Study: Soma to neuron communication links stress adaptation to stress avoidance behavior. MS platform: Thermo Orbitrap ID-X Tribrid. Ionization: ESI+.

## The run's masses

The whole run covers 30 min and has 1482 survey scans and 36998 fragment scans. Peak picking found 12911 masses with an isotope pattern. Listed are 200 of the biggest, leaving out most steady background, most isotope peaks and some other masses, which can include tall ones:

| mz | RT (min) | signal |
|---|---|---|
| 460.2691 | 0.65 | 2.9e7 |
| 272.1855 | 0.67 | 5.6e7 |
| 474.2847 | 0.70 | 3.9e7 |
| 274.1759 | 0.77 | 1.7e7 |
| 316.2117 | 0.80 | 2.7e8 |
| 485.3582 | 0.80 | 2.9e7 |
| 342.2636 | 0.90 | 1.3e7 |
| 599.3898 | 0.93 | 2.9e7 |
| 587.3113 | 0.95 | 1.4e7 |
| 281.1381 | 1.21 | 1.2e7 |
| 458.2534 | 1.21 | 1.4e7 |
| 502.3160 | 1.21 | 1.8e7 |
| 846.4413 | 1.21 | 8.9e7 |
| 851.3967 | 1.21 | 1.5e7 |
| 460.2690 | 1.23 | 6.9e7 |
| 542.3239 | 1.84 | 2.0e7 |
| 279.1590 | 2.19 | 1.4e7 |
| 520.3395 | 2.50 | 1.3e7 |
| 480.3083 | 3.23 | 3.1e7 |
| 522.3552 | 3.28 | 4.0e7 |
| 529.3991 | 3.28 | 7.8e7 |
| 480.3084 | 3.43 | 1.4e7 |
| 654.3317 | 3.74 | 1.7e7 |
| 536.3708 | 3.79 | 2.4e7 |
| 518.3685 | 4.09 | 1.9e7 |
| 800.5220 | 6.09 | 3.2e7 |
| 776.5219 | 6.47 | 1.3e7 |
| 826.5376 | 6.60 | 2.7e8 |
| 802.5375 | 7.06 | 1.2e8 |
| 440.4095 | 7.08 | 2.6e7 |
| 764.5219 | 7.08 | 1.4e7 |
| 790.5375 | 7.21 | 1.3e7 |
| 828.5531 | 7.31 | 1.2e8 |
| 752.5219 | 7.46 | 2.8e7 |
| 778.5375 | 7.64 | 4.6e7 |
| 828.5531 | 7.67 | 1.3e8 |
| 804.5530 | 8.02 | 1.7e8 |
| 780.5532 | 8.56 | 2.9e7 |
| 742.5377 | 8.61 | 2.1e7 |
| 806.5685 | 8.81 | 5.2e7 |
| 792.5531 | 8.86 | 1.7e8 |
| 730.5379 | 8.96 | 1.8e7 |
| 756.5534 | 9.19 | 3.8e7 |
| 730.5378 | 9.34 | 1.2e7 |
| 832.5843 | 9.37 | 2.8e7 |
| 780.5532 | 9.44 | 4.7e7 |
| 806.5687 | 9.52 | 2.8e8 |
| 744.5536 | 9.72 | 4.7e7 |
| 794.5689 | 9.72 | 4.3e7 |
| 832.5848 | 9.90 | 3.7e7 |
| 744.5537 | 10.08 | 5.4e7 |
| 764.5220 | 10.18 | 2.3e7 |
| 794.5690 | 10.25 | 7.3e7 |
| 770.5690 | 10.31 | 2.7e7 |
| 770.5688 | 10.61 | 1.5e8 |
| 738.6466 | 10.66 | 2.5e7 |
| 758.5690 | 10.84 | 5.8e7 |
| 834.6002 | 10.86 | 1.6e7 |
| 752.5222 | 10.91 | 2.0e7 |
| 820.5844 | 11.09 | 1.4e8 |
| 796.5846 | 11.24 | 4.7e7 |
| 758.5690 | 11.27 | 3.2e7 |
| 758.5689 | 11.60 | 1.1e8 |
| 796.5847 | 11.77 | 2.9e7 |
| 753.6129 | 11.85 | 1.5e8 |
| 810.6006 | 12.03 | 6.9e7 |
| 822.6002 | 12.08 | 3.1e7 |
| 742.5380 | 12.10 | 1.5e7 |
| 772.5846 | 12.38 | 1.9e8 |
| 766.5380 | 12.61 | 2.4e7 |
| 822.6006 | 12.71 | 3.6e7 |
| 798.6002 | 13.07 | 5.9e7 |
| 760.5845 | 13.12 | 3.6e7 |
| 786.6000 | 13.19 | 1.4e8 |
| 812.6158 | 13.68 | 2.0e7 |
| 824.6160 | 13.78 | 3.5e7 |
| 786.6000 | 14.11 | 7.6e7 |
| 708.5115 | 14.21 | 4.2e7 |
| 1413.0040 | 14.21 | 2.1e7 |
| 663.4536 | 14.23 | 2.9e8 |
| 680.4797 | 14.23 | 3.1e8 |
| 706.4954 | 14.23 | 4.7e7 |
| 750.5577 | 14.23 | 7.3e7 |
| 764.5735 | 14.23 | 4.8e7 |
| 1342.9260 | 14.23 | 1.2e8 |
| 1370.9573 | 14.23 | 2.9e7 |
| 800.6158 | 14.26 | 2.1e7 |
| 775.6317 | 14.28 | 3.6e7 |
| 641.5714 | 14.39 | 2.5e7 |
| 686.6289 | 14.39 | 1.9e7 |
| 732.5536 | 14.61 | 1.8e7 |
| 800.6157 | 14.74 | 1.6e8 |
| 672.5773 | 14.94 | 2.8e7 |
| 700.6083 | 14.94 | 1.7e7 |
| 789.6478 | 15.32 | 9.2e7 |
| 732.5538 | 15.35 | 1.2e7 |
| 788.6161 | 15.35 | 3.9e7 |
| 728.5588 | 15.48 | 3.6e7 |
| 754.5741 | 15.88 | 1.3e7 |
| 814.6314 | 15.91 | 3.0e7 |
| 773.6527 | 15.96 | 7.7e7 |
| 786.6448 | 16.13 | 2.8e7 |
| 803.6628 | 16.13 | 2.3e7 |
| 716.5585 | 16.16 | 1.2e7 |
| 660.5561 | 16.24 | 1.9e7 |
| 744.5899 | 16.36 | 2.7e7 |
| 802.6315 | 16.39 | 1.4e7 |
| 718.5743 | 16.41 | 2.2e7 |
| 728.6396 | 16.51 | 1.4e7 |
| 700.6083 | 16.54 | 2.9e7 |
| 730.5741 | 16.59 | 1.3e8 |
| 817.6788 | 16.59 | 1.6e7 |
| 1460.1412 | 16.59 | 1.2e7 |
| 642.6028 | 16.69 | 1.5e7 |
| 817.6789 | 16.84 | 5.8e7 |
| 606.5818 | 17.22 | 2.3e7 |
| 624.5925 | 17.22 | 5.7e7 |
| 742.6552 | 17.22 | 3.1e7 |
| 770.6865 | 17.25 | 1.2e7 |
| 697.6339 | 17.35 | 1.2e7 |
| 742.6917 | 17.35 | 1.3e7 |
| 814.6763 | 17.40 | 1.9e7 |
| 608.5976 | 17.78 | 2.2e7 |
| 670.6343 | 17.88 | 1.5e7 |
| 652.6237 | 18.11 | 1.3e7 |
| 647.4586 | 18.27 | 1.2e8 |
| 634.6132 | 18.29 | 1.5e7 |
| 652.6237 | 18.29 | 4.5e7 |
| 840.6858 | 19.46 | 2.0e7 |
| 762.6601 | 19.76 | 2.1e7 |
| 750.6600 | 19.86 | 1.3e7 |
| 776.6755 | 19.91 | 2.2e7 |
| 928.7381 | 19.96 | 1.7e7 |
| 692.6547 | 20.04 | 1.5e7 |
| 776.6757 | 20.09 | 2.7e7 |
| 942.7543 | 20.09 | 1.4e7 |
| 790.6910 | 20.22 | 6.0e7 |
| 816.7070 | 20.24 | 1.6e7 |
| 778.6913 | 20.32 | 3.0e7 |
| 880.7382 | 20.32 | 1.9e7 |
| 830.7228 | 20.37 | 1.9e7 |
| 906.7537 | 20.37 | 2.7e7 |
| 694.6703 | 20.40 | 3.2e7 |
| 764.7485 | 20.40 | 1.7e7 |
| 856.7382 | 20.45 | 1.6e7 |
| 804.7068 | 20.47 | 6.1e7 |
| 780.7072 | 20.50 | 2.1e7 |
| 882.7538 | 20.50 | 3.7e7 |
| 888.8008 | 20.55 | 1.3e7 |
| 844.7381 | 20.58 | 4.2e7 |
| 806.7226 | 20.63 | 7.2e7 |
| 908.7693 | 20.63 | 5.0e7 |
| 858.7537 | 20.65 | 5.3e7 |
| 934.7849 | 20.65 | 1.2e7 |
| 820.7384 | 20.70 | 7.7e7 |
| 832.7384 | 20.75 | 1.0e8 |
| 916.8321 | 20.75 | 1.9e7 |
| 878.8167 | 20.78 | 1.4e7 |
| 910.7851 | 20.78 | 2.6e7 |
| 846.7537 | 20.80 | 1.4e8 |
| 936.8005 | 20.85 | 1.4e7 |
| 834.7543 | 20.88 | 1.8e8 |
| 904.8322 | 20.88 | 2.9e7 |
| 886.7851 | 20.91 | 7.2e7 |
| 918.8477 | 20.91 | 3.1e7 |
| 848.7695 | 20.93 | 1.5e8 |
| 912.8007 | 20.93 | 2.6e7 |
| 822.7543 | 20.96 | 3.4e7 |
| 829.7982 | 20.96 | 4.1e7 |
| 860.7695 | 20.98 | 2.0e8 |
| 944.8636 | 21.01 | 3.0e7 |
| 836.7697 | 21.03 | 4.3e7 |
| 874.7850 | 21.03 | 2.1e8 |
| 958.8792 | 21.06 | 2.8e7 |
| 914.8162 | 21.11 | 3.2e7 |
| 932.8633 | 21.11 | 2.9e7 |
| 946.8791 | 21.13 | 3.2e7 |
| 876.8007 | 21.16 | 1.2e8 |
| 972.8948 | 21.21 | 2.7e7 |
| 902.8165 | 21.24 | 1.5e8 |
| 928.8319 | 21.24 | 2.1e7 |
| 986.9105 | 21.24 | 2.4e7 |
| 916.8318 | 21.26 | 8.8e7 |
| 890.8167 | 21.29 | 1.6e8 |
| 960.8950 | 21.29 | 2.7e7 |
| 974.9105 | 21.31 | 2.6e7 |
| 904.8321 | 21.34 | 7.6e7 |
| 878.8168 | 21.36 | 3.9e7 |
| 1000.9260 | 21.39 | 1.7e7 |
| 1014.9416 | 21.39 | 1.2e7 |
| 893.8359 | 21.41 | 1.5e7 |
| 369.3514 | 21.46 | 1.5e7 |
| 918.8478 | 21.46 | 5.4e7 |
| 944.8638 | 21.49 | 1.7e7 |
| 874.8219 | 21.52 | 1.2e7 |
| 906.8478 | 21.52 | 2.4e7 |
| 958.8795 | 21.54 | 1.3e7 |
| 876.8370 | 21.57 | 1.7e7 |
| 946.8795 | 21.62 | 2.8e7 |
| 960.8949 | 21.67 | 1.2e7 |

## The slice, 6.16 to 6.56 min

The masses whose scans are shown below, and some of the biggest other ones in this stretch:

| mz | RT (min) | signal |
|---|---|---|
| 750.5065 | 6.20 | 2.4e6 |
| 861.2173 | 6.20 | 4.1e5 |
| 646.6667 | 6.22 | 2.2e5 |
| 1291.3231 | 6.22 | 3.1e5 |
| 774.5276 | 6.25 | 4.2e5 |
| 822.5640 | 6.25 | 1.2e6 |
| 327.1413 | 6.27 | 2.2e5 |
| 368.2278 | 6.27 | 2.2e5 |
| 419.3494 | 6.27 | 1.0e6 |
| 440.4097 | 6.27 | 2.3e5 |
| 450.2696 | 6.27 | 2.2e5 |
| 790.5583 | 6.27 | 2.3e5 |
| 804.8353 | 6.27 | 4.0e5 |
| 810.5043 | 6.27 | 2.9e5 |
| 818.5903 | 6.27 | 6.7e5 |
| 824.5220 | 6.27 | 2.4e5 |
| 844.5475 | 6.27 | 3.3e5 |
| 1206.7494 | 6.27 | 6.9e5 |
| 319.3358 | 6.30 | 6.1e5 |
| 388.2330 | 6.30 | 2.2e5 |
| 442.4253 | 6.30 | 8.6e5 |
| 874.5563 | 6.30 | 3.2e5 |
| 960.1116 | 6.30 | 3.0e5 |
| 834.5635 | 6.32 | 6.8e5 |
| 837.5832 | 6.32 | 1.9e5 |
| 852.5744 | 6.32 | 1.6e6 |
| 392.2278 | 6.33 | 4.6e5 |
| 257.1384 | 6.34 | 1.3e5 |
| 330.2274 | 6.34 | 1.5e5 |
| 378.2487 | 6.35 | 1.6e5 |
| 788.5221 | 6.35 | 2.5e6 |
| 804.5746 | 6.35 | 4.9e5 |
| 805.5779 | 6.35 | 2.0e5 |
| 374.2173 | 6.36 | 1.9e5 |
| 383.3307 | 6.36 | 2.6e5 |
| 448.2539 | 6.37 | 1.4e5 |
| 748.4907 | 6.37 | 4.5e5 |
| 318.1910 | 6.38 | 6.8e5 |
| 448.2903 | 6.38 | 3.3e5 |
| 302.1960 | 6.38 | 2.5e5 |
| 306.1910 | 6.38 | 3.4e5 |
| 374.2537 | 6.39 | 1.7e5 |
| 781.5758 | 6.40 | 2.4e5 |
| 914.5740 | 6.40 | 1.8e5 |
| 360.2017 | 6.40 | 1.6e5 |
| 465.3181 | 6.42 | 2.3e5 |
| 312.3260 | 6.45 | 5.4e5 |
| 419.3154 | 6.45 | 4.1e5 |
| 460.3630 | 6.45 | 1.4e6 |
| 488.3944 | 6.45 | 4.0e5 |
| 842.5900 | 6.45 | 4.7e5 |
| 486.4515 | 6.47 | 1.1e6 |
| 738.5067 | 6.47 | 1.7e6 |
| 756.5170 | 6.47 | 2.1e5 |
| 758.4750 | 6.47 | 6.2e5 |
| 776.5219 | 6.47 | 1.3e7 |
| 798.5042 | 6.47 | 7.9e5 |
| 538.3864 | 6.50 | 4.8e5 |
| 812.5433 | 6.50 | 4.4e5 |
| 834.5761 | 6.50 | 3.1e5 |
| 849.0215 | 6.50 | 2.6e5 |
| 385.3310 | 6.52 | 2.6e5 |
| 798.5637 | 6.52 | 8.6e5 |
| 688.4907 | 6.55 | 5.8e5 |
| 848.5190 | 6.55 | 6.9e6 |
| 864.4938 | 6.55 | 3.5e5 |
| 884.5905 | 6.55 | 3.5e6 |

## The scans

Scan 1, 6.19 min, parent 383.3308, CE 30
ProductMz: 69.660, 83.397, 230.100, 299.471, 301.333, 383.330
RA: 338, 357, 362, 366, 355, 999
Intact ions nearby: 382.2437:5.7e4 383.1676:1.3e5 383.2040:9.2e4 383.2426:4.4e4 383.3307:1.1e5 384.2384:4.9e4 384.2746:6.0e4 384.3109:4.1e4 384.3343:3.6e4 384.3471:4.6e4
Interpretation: Ion formula probably C27H43O+. This scan alone may not settle the call. Some main peaks are unassigned, so the spectrum may be mixed. The spectrum may be mixed.

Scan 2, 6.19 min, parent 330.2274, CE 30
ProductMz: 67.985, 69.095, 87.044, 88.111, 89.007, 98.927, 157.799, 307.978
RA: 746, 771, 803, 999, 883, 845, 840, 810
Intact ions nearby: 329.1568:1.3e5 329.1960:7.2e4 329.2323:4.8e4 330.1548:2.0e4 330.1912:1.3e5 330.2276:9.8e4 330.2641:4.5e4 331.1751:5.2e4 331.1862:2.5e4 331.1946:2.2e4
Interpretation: Fragments: 88.111 C5H14N+, 87.044 C4H7O2+. Ion formula probably C17H32NO5+. Some main peaks are unassigned, so the spectrum may be mixed. The spectrum may be mixed.

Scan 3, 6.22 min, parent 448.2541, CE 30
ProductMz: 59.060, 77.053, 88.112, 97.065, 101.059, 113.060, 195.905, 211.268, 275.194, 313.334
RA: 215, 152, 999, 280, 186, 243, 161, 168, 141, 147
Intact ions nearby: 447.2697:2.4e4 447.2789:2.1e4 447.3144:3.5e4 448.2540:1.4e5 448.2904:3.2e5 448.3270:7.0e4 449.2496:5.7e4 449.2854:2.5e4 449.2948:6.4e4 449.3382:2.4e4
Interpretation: By mass alone: 113.060 C6H9O2+, 88.112 C5H14N+, 59.060 C2H7N2+. The spectrum may be mixed.

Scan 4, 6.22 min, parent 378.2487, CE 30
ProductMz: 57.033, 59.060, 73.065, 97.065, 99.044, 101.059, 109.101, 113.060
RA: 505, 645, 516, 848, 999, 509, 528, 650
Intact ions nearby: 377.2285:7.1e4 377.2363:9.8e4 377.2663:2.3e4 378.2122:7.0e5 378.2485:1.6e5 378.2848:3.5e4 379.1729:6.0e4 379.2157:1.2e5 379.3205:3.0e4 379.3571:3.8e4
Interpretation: Peaks explained: 99.044 C5H7O2+, 97.065 C6H9O+. Ion formula probably C18H36NO7+. The spectrum may be mixed.

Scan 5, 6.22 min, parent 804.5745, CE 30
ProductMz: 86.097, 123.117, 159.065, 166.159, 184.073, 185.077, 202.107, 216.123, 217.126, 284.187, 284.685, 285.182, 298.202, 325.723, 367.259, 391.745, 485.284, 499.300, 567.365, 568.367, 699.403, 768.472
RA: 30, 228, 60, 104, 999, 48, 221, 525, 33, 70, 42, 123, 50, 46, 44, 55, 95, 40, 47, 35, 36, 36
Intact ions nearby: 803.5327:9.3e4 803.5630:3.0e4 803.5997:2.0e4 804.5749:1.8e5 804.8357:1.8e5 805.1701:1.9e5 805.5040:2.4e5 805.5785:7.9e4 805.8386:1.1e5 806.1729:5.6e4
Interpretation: Assigned ions: 285.182 C12H30O5P+, 216.123 C10H18NO4+, 202.107 C9H16NO4+, 184.073 C5H15NO4P+, 166.159 C11H20N+, 123.117 C9H15+. Ion formula probably C43H83NO10P+. The spectrum may be mixed.

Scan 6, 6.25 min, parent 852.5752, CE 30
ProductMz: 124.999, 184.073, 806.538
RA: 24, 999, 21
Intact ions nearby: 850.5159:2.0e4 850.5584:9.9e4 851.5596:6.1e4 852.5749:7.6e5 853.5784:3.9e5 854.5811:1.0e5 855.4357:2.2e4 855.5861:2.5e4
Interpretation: The ion is C47H83NO10P+.

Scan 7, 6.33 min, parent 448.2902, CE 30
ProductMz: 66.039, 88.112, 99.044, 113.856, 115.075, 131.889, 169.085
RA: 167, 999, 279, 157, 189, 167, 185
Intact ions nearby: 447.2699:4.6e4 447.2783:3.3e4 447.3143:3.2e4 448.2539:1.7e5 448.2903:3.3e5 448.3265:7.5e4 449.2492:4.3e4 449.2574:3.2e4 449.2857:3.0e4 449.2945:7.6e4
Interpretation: Ranked ion formulas (unconfirmed): C22H42NO8+, score 0.64. If C22H42NO8+: fragment formulas: 115.075 C6H11O2+, 99.044 C5H7O2+.

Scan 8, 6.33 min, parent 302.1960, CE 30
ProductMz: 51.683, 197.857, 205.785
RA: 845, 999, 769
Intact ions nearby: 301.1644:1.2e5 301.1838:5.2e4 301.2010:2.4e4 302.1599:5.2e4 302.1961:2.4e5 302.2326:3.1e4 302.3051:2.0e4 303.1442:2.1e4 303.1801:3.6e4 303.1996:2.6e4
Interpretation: The ion is C15H28NO5+. This scan alone may not settle the call. Some main peaks are unassigned, so the spectrum may be mixed.

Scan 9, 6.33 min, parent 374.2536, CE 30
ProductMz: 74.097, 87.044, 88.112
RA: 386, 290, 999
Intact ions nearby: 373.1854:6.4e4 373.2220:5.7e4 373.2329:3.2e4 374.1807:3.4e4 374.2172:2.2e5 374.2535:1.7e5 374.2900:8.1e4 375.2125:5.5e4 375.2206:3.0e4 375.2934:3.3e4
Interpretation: Fragments: 88.112 C5H14N+, 74.097 C4H12N+. Ion formula probably C19H36NO6+. The spectrum may be mixed.

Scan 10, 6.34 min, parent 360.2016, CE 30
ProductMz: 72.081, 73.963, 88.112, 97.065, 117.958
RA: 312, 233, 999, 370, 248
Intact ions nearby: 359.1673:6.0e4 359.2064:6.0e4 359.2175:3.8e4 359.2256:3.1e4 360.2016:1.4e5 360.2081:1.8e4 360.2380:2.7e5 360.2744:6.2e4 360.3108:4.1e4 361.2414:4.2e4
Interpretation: The ion is C17H30NO7+. Another ion of the same compound would help confirm this.

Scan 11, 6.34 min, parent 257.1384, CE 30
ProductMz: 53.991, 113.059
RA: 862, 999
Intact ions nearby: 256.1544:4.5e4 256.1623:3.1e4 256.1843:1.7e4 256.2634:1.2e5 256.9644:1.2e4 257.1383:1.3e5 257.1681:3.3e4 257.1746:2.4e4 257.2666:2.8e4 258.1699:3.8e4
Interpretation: The ion is C13H21O5+. Another ion of the same compound would help confirm this.

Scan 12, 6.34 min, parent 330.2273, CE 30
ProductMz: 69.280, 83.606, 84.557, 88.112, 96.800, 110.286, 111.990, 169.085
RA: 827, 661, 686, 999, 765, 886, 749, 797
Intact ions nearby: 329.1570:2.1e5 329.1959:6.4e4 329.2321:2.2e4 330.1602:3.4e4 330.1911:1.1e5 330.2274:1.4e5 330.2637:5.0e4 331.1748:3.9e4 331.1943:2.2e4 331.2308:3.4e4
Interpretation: Ion formula probably C17H32NO5+. This scan alone may not settle the call. Some main peaks are unassigned, so the spectrum may be mixed. The spectrum may be mixed.

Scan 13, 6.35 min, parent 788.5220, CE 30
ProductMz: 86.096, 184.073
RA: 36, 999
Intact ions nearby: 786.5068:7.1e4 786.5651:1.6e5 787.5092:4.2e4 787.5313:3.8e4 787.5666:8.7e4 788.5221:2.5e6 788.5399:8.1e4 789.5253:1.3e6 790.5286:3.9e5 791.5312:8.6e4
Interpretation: Ion formula probably C45H75NO8P+.

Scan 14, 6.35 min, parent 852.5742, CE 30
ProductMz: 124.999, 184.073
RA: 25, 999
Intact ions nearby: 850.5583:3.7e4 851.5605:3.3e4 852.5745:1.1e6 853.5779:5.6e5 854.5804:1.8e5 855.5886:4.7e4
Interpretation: The ion is C47H83NO10P+.

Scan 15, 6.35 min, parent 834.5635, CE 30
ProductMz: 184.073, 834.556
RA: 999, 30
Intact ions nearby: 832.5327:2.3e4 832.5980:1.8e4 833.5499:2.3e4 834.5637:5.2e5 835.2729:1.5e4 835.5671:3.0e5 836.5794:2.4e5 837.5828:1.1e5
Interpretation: Ion formula probably C47H81NO9P+.

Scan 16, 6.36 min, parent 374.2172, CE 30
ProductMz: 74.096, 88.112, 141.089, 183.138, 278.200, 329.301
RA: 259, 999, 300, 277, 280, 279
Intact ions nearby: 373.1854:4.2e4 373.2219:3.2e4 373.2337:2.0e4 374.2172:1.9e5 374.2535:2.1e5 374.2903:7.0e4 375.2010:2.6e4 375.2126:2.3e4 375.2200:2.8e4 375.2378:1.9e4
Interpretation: Ion formula probably C18H32NO7+. This scan alone may not settle the call. The spectrum may be mixed.

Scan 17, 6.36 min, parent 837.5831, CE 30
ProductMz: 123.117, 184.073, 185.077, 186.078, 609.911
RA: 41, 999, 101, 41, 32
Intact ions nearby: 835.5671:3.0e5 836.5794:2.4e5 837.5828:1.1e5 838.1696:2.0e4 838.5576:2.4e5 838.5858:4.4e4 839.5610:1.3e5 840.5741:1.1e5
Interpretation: Ion formula probably C47H83NO9P+.

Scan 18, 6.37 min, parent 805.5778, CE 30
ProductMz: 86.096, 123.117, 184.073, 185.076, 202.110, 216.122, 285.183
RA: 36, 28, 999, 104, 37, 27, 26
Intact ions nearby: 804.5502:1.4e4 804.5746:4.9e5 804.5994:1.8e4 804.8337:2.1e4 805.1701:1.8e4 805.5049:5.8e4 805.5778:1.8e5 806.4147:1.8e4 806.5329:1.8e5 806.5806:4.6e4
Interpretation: A weak lead: PS 37:1, C43H82NO10P, [M+H]+. The selected precursor is its M+1 isotope peak.

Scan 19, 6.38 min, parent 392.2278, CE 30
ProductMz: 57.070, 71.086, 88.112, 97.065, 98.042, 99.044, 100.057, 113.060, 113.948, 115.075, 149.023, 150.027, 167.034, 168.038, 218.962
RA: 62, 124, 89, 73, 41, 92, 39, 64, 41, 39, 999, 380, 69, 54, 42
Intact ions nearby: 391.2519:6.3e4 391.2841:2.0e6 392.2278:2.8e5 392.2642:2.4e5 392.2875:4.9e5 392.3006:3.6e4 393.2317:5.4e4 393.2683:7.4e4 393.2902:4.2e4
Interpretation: Ion formula probably C18H34NO8+. Another ion of the same compound would help confirm this. The spectrum may be mixed.

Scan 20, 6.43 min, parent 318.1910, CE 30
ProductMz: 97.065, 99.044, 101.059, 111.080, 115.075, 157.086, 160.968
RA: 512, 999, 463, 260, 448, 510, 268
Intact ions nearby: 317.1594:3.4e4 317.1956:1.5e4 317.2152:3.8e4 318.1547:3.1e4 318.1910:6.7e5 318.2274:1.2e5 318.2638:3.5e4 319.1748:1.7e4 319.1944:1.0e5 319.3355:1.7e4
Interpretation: Fragment formulas: 157.086 C8H13O3+, 101.059 C5H9O2+, 99.044 C5H7O2+, 97.065 C6H9O+. Ion formula probably C15H28NO6+.

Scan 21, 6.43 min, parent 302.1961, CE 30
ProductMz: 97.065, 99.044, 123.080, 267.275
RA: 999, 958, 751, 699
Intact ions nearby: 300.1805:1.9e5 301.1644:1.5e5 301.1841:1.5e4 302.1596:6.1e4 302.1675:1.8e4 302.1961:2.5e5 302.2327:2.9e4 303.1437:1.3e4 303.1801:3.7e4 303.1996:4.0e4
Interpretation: Fragments: 123.080 C8H11O+, 99.044 C5H7O2+, 97.065 C6H9O+. The ion is C15H28NO5+.

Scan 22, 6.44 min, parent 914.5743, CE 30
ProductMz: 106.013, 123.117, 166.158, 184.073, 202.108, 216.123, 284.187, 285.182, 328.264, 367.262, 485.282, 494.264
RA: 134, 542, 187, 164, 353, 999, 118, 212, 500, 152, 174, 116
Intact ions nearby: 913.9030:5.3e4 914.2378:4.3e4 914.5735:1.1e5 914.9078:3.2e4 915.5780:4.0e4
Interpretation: By mass alone: 166.158 C11H20N+, 123.117 C9H15+. The spectrum may be mixed.

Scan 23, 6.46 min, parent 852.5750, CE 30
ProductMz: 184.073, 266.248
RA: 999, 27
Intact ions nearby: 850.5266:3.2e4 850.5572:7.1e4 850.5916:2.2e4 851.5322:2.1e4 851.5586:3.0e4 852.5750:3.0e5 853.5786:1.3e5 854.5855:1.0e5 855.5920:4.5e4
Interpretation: The ion is C47H83NO10P+.

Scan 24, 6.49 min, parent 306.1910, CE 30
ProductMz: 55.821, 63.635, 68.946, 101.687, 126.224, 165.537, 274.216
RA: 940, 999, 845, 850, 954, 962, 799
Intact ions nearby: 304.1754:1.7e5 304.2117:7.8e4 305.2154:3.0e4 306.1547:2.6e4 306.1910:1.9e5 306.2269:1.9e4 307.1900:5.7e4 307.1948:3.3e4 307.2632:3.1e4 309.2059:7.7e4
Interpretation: Ion formula probably C14H28NO6+. This scan alone may not settle the call. Some main peaks are unassigned, so the spectrum may be mixed.

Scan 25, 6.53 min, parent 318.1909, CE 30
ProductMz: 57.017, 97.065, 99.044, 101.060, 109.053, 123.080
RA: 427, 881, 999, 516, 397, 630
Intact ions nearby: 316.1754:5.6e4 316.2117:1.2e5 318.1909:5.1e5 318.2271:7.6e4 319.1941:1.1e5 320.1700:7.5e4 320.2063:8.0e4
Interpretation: Peaks explained: 123.080 C8H11O+, 101.060 C5H9O2+, 99.044 C5H7O2+, 97.065 C6H9O+. Ion formula probably C15H28NO6+.

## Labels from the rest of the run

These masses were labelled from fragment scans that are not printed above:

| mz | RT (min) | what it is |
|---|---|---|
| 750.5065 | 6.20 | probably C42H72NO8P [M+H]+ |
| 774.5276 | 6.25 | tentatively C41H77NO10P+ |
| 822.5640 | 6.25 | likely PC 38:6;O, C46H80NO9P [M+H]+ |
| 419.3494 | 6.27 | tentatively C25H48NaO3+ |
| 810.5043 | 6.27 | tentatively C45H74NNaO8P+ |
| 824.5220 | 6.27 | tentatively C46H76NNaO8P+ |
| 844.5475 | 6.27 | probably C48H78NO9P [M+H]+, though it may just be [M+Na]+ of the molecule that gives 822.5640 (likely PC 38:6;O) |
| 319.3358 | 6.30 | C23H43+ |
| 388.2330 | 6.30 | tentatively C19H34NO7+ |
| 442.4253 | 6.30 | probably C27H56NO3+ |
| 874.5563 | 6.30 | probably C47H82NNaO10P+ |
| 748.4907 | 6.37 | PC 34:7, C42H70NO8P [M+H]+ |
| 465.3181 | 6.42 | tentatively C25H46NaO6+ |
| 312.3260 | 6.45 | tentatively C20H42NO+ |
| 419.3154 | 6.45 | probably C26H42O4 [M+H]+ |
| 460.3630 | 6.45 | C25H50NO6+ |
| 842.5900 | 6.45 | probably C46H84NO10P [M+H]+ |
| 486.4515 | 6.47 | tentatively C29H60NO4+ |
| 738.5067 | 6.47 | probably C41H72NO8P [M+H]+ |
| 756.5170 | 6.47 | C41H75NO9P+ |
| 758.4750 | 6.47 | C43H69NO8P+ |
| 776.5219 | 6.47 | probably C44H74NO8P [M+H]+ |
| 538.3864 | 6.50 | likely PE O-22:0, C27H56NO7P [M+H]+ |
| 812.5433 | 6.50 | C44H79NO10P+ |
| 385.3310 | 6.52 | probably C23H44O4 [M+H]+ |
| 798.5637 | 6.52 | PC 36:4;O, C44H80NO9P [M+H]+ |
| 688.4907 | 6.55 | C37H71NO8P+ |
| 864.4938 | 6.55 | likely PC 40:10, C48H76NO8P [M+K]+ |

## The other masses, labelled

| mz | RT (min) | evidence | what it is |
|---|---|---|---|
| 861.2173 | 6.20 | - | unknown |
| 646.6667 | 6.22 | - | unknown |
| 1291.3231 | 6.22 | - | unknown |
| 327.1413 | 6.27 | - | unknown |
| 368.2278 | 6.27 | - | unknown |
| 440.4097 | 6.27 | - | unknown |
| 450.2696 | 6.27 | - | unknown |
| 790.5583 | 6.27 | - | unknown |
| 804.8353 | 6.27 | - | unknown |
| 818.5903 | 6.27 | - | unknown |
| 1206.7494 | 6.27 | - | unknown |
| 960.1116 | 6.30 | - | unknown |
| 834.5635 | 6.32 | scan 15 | tentatively C47H81NO9P+ |
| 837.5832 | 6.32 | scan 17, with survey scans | probably an isotope peak of 836.5797 |
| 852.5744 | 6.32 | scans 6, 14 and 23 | C47H83NO10P+ |
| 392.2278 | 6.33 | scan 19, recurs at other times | tentatively C18H34NO8+ (the spectrum may be mixed) (perhaps background, or a peak's tail) |
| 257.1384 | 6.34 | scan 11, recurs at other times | probably C13H21O5+ (perhaps background, or a peak's tail) |
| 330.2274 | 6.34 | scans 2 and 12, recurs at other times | tentatively C17H32NO5+ (the spectrum may be mixed) (perhaps background, or a peak's tail) |
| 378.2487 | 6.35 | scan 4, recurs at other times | tentatively C18H36NO7+ (the spectrum may be mixed) (perhaps background, or a peak's tail) |
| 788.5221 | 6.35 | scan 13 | tentatively C45H75NO8P+ |
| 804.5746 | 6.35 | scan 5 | tentatively C43H83NO10P+ (the spectrum may be mixed) |
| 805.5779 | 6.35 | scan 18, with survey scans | probably an isotope peak of 804.5746 |
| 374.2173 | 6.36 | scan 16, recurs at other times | tentatively C18H32NO7+ (the spectrum may be mixed) (perhaps background, or a peak's tail) |
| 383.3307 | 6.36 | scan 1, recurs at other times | tentatively C27H43O+ (the spectrum may be mixed) (perhaps background, or a peak's tail) |
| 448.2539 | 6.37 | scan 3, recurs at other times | unknown (perhaps background, or a peak's tail) |
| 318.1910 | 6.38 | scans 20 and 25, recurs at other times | tentatively C15H28NO6+ (perhaps background, or a peak's tail) |
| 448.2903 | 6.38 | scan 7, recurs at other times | unknown (perhaps background, or a peak's tail) |
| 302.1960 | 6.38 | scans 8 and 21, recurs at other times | probably C15H28NO5+ (the spectrum may be mixed) (perhaps background, or a peak's tail) |
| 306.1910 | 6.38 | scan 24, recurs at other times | tentatively C14H28NO6+ (the spectrum may be mixed) (perhaps background, or a peak's tail) |
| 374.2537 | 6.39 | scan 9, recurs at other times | tentatively C19H36NO6+ (the spectrum may be mixed) (perhaps background, or a peak's tail) |
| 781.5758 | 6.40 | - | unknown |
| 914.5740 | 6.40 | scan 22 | unknown |
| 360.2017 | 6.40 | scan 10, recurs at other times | probably C17H30NO7+ (perhaps background, or a peak's tail) |
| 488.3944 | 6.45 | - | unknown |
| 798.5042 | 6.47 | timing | probably [M+Na]+ of the molecule that gives 776.5219 (C44H74NO8P) |
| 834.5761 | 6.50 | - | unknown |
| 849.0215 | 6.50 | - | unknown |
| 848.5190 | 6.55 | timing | probably [M+Na]+ of the molecule that gives 864.4938 (likely PC 40:10) |
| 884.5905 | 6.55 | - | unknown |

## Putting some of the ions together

- At 6.47 min, 2 masses probably come from one molecule, C44H74NO8P: 776.5219 [M+H]+ and 798.5042 [M+Na]+.
- At 6.55 min, 2 masses probably come from one molecule, likely PC 40:10 (C48H76NO8P): 864.4938 [M+K]+ and 848.5190 [M+Na]+.